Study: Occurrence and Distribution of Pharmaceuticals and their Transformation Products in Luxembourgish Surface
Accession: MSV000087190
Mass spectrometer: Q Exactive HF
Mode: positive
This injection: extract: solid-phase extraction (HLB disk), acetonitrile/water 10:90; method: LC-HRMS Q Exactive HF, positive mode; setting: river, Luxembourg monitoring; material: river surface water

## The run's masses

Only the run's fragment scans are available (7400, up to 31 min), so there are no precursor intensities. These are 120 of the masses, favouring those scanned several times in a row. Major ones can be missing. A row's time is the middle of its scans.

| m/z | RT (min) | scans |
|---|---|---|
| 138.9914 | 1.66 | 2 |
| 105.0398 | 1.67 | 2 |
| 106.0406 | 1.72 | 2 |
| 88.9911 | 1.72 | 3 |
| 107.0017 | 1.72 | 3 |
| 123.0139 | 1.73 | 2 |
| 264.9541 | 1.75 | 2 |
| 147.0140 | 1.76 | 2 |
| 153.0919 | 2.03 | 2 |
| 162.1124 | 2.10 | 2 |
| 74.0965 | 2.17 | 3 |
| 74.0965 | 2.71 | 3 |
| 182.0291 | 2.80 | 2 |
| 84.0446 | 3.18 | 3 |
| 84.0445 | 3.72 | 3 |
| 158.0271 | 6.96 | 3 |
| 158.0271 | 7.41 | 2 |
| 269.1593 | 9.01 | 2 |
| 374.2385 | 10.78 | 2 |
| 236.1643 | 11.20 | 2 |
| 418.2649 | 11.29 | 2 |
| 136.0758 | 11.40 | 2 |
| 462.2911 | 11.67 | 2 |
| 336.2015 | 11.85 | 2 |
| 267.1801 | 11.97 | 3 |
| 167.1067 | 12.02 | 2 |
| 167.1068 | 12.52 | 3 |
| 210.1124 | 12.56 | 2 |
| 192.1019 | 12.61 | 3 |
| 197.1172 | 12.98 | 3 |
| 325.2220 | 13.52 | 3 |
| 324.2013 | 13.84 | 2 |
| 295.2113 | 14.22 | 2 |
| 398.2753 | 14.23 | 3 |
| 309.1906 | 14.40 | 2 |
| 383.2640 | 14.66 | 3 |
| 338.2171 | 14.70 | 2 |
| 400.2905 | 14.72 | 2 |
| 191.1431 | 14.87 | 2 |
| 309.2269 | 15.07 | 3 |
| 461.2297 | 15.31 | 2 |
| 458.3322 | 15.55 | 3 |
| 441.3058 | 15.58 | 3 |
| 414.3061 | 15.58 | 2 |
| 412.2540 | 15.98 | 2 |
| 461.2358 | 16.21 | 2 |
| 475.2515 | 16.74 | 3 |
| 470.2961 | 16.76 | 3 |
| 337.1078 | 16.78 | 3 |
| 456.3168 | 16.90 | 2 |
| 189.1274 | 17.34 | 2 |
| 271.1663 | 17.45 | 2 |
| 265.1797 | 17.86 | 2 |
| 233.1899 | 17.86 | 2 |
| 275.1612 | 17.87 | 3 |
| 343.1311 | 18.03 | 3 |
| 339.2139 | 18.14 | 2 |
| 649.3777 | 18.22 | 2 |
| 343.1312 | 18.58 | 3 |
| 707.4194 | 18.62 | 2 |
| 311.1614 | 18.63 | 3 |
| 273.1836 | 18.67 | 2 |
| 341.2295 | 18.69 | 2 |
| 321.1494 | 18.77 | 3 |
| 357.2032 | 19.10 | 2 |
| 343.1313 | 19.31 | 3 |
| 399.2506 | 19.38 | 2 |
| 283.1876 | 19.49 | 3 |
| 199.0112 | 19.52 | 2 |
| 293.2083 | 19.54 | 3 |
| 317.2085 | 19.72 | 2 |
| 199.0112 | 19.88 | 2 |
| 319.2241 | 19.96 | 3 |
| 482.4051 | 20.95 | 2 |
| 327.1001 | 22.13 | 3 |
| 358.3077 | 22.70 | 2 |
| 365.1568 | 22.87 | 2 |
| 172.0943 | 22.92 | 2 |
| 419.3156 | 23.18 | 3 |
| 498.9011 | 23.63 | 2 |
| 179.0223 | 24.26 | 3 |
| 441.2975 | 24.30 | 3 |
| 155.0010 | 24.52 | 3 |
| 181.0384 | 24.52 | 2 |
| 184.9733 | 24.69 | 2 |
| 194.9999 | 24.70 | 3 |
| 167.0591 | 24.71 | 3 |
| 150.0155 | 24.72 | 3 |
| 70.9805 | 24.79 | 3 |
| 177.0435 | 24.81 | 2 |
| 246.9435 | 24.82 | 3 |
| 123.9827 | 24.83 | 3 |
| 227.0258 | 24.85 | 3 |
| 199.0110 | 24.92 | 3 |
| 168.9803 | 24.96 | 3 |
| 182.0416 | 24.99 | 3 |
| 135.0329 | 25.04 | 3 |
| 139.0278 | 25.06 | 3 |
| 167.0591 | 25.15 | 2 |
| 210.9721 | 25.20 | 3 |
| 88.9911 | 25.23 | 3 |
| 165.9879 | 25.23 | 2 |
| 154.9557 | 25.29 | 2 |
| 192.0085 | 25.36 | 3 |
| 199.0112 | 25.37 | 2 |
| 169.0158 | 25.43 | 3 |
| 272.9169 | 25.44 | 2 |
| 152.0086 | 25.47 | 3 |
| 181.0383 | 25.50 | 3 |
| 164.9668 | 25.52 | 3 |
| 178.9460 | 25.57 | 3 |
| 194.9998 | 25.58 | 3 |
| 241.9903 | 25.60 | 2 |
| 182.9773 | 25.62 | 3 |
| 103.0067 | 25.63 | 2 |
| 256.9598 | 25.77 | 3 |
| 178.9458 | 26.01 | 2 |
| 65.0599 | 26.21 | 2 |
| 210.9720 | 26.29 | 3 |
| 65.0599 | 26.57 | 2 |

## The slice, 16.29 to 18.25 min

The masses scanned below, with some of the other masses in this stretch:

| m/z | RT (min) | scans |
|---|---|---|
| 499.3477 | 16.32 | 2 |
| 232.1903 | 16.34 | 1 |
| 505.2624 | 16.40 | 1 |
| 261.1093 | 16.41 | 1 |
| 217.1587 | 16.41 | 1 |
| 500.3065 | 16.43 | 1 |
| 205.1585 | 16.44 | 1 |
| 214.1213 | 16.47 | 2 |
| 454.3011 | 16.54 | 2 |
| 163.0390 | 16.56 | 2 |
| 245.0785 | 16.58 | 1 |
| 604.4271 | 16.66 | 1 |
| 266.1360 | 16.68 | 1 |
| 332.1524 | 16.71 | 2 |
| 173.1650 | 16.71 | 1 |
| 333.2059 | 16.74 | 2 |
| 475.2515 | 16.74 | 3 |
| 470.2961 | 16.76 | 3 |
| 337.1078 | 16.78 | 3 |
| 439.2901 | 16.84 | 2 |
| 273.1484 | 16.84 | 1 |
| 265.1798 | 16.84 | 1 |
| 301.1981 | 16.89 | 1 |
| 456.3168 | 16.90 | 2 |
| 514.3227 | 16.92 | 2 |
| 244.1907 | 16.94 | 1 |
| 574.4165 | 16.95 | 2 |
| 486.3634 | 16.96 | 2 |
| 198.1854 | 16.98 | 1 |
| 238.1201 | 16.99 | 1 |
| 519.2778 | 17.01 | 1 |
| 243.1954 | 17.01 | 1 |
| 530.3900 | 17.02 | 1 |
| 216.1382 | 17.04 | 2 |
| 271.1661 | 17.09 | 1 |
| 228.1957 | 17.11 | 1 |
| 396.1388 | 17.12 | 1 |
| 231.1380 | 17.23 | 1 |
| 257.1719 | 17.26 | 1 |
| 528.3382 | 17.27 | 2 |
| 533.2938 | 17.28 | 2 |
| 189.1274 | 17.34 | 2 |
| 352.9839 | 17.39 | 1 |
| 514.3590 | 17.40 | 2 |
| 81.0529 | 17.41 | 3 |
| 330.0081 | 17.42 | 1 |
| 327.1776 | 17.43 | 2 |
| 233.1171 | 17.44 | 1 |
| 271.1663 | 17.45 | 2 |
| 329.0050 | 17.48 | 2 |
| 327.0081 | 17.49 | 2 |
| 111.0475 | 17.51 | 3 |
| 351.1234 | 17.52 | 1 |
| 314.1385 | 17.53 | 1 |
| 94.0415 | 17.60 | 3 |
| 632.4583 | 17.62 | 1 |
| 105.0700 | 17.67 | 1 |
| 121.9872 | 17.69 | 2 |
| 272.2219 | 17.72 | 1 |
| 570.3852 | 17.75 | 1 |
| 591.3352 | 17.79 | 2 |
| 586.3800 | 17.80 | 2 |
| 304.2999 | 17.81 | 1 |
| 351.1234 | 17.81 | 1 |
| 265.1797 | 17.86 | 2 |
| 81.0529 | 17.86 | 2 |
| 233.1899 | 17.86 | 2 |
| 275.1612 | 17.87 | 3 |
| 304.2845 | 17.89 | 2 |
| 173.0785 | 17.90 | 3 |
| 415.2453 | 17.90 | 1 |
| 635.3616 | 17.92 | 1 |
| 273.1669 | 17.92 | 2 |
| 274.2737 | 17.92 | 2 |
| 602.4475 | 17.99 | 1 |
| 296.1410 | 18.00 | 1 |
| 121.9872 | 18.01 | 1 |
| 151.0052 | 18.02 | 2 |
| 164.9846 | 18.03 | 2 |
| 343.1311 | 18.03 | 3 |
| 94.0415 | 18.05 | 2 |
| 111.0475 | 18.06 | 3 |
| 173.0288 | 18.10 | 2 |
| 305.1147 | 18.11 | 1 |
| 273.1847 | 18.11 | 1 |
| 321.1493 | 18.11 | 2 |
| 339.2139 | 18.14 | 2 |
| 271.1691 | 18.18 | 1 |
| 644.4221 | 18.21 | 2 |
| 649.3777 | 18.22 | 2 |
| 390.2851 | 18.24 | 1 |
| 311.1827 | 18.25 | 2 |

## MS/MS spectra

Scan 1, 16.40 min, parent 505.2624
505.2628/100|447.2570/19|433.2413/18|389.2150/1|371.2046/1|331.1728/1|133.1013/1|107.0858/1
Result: C22H42NaO11+; most likely C22H42O11 as [M+Na]+. No structure assigned. Confidence 0.99.
Annotated peaks:
- 505.2628 C22H42NaO11+ (precursor)
- 447.2570 C20H40NaO9+ loss of C2H2O2
- 433.2413 C19H38NaO9+ loss of C3H4O2
- 389.2150 C17H34NaO8+
- 371.2046 C17H32NaO7+
- 331.1728 C14H28NaO7+
Candidates for C22H42O11 [M+Na]+, with the chance of each:
- C=CCOCCOCCOCCOCCOCCOCCOCCOCCOCCC(=O)O (0.42)
- CCCCCC(=O)OCCOCCOCCOCCOCCOCCOCCOCC(=O)O (0.17)
- O=C(O)CCOCCOCCOCCOCCOCCOCCOCCOC1CCCCO1 (0.08)
- other (0.33)

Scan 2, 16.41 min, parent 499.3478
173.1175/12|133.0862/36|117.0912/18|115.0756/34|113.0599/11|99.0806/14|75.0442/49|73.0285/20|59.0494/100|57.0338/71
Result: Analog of PPG (9) (CC(O)COC(C)COC(C)COC(C)COC(C)COC(C)COC(C)COC(C)COC(C)CO); mass difference -42.0470, -C3H6. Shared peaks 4, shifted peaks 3. Likely C24H50O10, observed as [M+H]+. The formula is firmer than the structure.
Annotated peaks:
- 133.0862 C6H13O3+
- 117.0912 C6H13O2+
- 115.0756 C6H11O2+
- 99.0806 C6H11O+
- 75.0442 C3H7O2+
- 73.0285 C3H5O2+
- 59.0494 C3H7O+
- 57.0338 C3H5O+

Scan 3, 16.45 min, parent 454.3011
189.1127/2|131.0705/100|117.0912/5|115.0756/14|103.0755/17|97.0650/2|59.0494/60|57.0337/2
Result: Tentative composition C21H44NO9+. Confidence 0.64.
Annotated peaks:
- 131.0705 C6H11O3+
- 117.0912 C6H13O2+
- 115.0756 C6H11O2+
- 103.0755 C5H11O2+
- 59.0494 C3H7O+

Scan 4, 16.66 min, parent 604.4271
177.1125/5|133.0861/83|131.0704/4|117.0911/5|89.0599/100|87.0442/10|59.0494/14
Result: C28H62NO12+; most likely C28H58O12 as [M+NH4]+. No structure assigned. Confidence 0.92.
Annotated peaks:
- 177.1125 C8H17O4+
- 133.0861 C6H13O3+
- 131.0704 C6H11O3+
- 117.0911 C6H13O2+
- 89.0599 C4H9O2+
- 87.0442 C4H7O2+
- 59.0494 C3H7O+
Candidates for C28H58O12 [M+NH4]+, with the chance of each:
- CC(CO)OCC(C)OCC(C)OCC(C)OCC(C)OCC(C)OCCOCCOCCOCCOCCO (in silico) (0.09)
- CC(O)COC(C)COC(C)COC(C)COC(C)COC(C)COCCOCCOCCOCCOCCO (in silico) (0.04)
- other (0.87)

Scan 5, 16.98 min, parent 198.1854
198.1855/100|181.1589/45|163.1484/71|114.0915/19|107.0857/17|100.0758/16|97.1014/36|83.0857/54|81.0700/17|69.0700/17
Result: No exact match. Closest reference: 12-Hydroxy lauric acid, O=C(O)CCCCCCCCCCCO ([M+H-H2O]+ 199.1693), shifted by -0.9840 (+HN -O). 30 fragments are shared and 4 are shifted. That gives C12H24NO+. Probably O replaced by NH (such as acid to amide); the site is not known.
Annotated peaks:
- 198.1855 C12H24NO+ (precursor)
- 181.1589 C12H21O+ loss of NH3
- 163.1484 C12H19+ loss of H2O + NH3
- 114.0915 C6H12NO+ loss of C6H12
- 107.0857 C8H11+
- 100.0758 C5H10NO+ loss of C7H14
- 97.1014 C7H13+
- 83.0857 C6H11+
- 81.0700 C6H9+
- 69.0700 C5H9+

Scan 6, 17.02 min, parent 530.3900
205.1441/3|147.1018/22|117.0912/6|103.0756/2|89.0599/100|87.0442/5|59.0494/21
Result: C25H56NO10+; most likely C25H52O10 as [M+NH4]+. No structure assigned. Confidence 0.96.
Annotated peaks:
- 147.1018 C7H15O3+
- 117.0912 C6H13O2+
- 89.0599 C4H9O2+
- 87.0442 C4H7O2+
- 59.0494 C3H7O+
Candidates for C25H52O10 [M+NH4]+, with the chance of each:
- CC(CO)OCC(C)OCC(C)OCC(C)OCC(C)OCC(C)OCC(C)OCCOCCO (in silico) (0.08)
- COCC(O)COC(C)COC(C)COC(C)COC(C)COC(C)COC(C)COC(C)CO (0.03)
- other (0.89)

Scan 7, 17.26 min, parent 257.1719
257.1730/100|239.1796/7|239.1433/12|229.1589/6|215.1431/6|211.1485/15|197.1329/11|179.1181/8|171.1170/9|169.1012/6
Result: Composition C12H26NaO4+; not identified further. This ion alone may not settle the call.

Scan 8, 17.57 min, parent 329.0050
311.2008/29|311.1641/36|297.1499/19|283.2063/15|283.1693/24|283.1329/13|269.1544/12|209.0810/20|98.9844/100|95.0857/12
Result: Small ions: 95.0857 C7H11+. No formula scored well. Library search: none.

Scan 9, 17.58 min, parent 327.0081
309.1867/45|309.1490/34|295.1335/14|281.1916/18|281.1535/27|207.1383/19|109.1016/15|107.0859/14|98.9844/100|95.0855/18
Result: Tentative composition C9H19Cl3O4P+.

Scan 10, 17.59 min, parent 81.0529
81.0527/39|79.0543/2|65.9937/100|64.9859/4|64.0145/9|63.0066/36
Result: Tentative composition C5H6N+. What was isolated is the M+1 isotope of that ion.

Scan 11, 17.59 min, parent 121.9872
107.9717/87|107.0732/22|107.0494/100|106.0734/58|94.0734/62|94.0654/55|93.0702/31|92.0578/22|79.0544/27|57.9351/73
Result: Likely inorganic or metal-containing ion. A better scan would help confirm this. Confidence 0.78.

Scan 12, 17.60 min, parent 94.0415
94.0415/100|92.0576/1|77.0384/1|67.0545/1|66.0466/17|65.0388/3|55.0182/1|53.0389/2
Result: Mass differences fit CO to 66.0466. Small ions: 77.0384 C6H5+, 65.0388 C5H5+, 53.0389 C4H5+. No formula scored well. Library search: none.

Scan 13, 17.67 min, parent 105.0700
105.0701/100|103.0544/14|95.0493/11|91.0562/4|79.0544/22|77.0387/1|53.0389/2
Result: Composition C8H9+; not identified further.

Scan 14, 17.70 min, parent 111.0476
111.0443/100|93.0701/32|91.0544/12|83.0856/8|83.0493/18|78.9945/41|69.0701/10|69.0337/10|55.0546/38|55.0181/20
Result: No formula scored well. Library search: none.

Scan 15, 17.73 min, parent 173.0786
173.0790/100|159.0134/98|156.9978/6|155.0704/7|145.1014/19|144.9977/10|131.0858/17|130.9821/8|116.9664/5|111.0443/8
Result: Tentative composition C6H14NaO4+. This ion alone may not settle the call.

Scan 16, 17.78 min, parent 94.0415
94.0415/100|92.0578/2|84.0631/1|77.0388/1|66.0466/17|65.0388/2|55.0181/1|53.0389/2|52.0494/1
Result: Mass differences fit CO to 66.0466. Small ions: 65.0388 C5H5+, 55.0181 C3H3O+, 53.0389 C4H5+. No formula scored well. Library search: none.

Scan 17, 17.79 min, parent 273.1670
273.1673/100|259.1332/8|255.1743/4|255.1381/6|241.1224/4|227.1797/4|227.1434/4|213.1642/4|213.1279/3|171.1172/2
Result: Small ions: 171.1172 C13H15+. No formula scored well. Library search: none.

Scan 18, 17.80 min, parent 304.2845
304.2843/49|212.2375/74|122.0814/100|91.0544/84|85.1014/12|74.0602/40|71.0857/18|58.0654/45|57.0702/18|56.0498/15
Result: [M+H]+ of C17H37NO3; a weak lead is N,N-bis(2-hydroxyethyl)tridecan-1-amine oxide, CCCCCCCCCCCCC[N+]([O-])(CCO)CCO or something close to it. Confidence 0.53.
Annotated peaks:
- 304.2843 C17H38NO3+ (precursor)
- 212.2375 C14H30N+ loss of C3H8O3
- 122.0814 C4H12NO3+
- 91.0544 C7H7+
- 85.1014 C6H13+
- 74.0602 C3H8NO+
- 71.0857 C5H11+
- 58.0654 C3H8N+
- 57.0702 C4H9+
- 56.0498 C3H6N+

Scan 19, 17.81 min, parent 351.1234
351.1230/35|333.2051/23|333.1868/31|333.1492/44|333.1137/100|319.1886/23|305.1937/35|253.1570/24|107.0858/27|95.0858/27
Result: Tentative composition C21H19O5+. A better scan would help confirm this.

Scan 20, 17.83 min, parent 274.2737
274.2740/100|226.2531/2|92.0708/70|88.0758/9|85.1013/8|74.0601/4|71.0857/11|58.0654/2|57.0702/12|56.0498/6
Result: C16H36NO2+; most likely C16H35NO2 as [M+H]+. No structure assigned. Confidence 0.75.
Annotated peaks:
- 274.2740 C16H36NO2+ (precursor)
- 92.0708 C3H10NO2+
- 88.0758 C4H10NO+
- 85.1013 C6H13+
- 74.0601 C3H8NO+
- 71.0857 C5H11+
- 57.0702 C4H9+
- 56.0498 C3H6N+

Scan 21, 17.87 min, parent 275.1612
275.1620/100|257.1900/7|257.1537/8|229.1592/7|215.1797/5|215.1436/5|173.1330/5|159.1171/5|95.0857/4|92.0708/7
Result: Tentative composition C15H24NaO3+. This ion alone may not settle the call. Confidence 0.79.
Annotated peaks:
- 275.1620 C15H24NaO3+ (precursor)
- 215.1436 C15H19O+
- 173.1330 C13H17+
- 159.1171 C12H15+
- 95.0857 C7H11+

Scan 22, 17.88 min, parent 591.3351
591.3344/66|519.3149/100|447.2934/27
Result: Tentative composition C27H52NaO12+. Confidence 0.53.
Annotated peaks:
- 591.3344 C27H52NaO12+ (precursor)
- 519.3149 C24H48NaO10+ loss of C3H4O2
- 447.2934 C21H44NaO8+

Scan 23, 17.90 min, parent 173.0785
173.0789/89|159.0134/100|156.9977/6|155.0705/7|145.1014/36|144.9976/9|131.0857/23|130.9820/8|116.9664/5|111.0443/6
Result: Tentative composition C6H14NaO4+. This ion alone may not settle the call.

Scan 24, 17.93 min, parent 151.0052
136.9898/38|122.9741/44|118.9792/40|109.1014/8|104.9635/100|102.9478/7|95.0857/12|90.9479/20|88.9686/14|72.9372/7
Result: Likely inorganic or metal-containing ion. Confidence 0.80.

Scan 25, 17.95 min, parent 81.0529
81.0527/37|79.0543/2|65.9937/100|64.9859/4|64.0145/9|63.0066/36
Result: Tentative composition C5H6N+. What was isolated is the M+1 isotope of that ion.

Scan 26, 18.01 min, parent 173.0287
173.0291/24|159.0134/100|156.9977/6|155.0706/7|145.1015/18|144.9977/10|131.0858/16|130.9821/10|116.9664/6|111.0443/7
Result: Mass differences fit C2H4 to 144.9977. Small ions: 111.0443 C6H7O2+. No formula scored well. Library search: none.

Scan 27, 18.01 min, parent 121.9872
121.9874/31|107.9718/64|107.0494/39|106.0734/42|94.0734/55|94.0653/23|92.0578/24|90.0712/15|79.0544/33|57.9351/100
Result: Likely inorganic or metal-containing ion. A better scan would help confirm this. Confidence 0.78.

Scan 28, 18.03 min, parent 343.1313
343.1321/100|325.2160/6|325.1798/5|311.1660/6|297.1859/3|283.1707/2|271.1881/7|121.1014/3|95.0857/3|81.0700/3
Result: Small ions: 121.1014 C9H13+, 95.0857 C7H11+, 81.0700 C6H9+. No formula scored well. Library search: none.

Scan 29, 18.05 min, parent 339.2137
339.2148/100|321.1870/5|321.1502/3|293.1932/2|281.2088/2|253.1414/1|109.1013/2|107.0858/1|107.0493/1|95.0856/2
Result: Small ions: 109.1013 C8H13+, 107.0858 C8H11+, 107.0493 C7H7O+, 95.0856 C7H11+. No formula scored well. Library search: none.

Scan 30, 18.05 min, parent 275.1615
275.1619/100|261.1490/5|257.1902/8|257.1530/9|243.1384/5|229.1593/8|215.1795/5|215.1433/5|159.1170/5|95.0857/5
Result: C15H24NaO3+; most likely C15H24O3 as [M+Na]+. No structure assigned. This ion alone may not settle the call. Confidence 0.87.
Annotated peaks:
- 275.1619 C15H24NaO3+ (precursor)
- 215.1433 C15H19O+
- 159.1170 C12H15+
- 95.0857 C7H11+

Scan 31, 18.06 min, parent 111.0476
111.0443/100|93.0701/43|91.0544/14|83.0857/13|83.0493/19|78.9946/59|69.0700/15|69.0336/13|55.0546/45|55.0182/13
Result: No formula scored well. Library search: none.

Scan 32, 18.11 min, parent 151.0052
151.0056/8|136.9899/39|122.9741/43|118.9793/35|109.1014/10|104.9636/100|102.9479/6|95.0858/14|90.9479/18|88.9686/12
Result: Likely inorganic or metal-containing ion. Confidence 0.80.

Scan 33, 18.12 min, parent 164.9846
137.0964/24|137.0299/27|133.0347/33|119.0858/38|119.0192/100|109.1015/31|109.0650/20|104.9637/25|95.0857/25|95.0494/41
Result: Mass differences fit C2H4O2 to 104.9637. No formula scored well. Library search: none.

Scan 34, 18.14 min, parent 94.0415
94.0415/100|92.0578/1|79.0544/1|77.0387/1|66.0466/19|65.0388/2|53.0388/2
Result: Mass differences fit CO to 66.0466. Small ions: 65.0388 C5H5+, 53.0388 C4H5+. No formula scored well. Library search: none.

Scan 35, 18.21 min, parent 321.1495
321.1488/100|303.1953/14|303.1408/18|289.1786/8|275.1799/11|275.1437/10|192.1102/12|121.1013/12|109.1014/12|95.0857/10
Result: Tentative composition C21H21O3+. A better scan would help confirm this. Confidence 0.56.
Annotated peaks:
- 321.1488 C21H21O3+ (precursor)
- 275.1437 C20H19O+ loss of CH2O2
- 121.1013 C9H13+
- 109.1014 C8H13+
- 95.0857 C7H11+

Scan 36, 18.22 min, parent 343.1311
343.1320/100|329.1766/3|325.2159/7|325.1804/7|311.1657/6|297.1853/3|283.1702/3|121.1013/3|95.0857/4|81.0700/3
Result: Small ions: 121.1013 C9H13+, 95.0857 C7H11+, 81.0700 C6H9+. No formula scored well. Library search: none.

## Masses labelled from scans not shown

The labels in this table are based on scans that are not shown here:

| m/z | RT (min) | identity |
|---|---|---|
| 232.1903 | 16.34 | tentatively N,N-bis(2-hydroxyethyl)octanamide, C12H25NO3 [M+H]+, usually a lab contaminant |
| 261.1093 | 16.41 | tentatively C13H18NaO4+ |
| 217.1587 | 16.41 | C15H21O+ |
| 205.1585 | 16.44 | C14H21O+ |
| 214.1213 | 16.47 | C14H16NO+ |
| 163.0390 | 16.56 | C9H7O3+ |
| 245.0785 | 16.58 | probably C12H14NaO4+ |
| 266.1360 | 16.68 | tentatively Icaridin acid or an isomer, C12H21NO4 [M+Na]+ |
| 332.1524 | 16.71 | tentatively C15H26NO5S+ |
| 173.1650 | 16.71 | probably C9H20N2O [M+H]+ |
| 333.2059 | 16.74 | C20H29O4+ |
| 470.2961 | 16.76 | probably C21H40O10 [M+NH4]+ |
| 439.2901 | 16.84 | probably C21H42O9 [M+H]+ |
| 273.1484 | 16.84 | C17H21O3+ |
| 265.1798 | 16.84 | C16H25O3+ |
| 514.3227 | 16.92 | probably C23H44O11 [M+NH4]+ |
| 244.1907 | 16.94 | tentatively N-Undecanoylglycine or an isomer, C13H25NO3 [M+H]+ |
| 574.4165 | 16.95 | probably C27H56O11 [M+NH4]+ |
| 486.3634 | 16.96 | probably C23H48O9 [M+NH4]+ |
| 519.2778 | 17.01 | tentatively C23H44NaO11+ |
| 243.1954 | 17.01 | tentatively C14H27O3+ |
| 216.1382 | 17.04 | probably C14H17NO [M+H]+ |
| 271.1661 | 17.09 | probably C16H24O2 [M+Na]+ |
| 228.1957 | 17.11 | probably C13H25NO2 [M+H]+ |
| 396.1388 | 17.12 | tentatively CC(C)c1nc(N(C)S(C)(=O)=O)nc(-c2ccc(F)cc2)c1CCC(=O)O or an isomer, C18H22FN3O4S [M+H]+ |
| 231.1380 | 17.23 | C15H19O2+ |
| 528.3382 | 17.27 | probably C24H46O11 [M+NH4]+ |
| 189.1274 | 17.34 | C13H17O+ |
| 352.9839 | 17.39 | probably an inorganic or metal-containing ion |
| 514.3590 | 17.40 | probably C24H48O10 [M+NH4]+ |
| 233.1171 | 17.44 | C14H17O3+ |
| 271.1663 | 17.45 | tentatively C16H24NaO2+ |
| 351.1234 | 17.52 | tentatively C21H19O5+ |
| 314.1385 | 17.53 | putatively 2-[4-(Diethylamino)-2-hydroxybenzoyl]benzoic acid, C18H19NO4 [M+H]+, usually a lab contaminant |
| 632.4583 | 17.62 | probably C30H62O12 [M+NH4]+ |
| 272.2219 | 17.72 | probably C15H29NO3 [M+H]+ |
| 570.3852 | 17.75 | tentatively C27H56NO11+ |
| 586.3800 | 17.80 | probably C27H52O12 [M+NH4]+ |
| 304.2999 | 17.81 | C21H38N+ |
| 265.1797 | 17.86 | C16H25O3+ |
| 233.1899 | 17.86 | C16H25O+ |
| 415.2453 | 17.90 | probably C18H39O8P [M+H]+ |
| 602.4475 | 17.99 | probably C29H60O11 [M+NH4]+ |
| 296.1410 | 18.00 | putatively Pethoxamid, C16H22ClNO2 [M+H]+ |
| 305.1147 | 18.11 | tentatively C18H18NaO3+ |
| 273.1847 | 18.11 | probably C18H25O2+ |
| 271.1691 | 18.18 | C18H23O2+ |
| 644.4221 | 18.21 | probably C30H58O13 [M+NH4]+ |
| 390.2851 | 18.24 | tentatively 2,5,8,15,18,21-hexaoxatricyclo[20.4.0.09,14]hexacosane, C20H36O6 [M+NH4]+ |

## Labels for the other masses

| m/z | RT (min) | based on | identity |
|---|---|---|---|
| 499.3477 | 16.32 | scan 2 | probably C24H50O10 [M+H]+ |
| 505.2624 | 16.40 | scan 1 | probably C22H42O11 [M+Na]+ |
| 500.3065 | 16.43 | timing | probably [M+NH4]+ of the molecule that gives 505.2624 (C22H42O11) |
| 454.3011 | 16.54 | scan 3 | tentatively C21H44NO9+ |
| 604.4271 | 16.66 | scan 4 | probably C28H58O12 [M+NH4]+, in a PEG-type series, so probably a contaminant |
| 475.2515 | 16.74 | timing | probably [M+Na]+ of the molecule that gives 470.2961 (C21H40O10) |
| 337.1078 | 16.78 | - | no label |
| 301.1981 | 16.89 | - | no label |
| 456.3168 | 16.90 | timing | probably [M+NH4]+ of the molecule that gives 439.2901 (C21H42O9) |
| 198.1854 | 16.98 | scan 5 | C12H24NO+ |
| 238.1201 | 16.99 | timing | probably [M+Na]+ of the molecule that gives 216.1382 (C14H17NO) |
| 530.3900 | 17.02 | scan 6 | probably C25H52O10 [M+NH4]+ |
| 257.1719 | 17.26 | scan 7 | probably C12H26NaO4+ |
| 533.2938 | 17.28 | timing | probably [M+Na]+ of the molecule that gives 528.3382 (C24H46O11) |
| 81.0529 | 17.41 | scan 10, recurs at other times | perhaps an isotope peak of C5H6N+ (perhaps background, or a peak's tail) |
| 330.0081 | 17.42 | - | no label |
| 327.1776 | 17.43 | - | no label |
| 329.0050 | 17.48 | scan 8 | no label |
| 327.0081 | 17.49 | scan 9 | tentatively C9H19Cl3O4P+ |
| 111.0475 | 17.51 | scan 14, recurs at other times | no label (perhaps background, or a peak's tail) |
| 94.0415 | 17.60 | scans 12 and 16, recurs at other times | no label (perhaps background, or a peak's tail) |
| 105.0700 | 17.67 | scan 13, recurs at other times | probably C8H9+ (perhaps background, or a peak's tail) |
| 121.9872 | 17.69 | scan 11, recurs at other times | probably an inorganic or metal-containing ion (perhaps background, or a peak's tail) |
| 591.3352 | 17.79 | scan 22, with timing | probably [M+Na]+ of the molecule that gives 586.3800 (C27H52O12) |
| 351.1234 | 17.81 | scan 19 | tentatively C21H19O5+ |
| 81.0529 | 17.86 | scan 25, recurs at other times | perhaps an isotope peak of C5H6N+ (perhaps background, or a peak's tail) |
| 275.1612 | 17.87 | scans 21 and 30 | probably C15H24O3 [M+Na]+ |
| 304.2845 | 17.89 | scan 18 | tentatively N,N-bis(2-hydroxyethyl)tridecan-1-amine oxide or an isomer, C17H37NO3 [M+H]+, usually a lab contaminant |
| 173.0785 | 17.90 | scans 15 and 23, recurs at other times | tentatively C6H14NaO4+ (perhaps background, or a peak's tail) |
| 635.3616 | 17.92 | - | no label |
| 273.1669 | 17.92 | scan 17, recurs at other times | no label (perhaps background, or a peak's tail) |
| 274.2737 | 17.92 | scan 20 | probably C16H35NO2 [M+H]+ |
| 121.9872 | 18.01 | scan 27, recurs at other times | probably an inorganic or metal-containing ion (perhaps background, or a peak's tail) |
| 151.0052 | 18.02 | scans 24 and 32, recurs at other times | probably an inorganic or metal-containing ion (perhaps background, or a peak's tail) |
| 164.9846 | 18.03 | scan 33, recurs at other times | no label (perhaps background, or a peak's tail) |
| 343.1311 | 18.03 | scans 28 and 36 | no label |
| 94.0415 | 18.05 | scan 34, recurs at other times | no label (perhaps background, or a peak's tail) |
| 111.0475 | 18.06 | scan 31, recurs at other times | no label (perhaps background, or a peak's tail) |
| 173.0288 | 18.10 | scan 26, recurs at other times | no label (perhaps background, or a peak's tail) |
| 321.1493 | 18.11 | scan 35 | tentatively C21H21O3+ |
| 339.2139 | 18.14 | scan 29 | no label |
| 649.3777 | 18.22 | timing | probably [M+Na]+ of the molecule that gives 644.4221 (C30H58O13) |
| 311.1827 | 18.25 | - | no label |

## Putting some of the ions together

- At 16.40 min, 2 masses probably come from one molecule, C22H42O11: 505.2624 [M+Na]+ and 500.3065 [M+NH4]+.
- At 16.76 min, 2 masses probably come from one molecule, C21H40O10: 470.2961 [M+NH4]+ and 475.2515 [M+Na]+.
- At 16.84 min, 2 masses probably come from one molecule, C21H42O9: 439.2901 [M+H]+ and 456.3168 [M+NH4]+.
- At 17.04 min, 2 masses probably come from one molecule, C14H17NO: 216.1382 [M+H]+ and 238.1201 [M+Na]+.
- At 17.27 min, 2 masses probably come from one molecule, C24H46O11: 528.3382 [M+NH4]+ and 533.2938 [M+Na]+.
- At 17.80 min, 2 masses probably come from one molecule, C27H52O12: 586.3800 [M+NH4]+ and 591.3352 [M+Na]+.
- At 18.21 min, 2 masses probably come from one molecule, C30H58O13: 644.4221 [M+NH4]+ and 649.3777 [M+Na]+.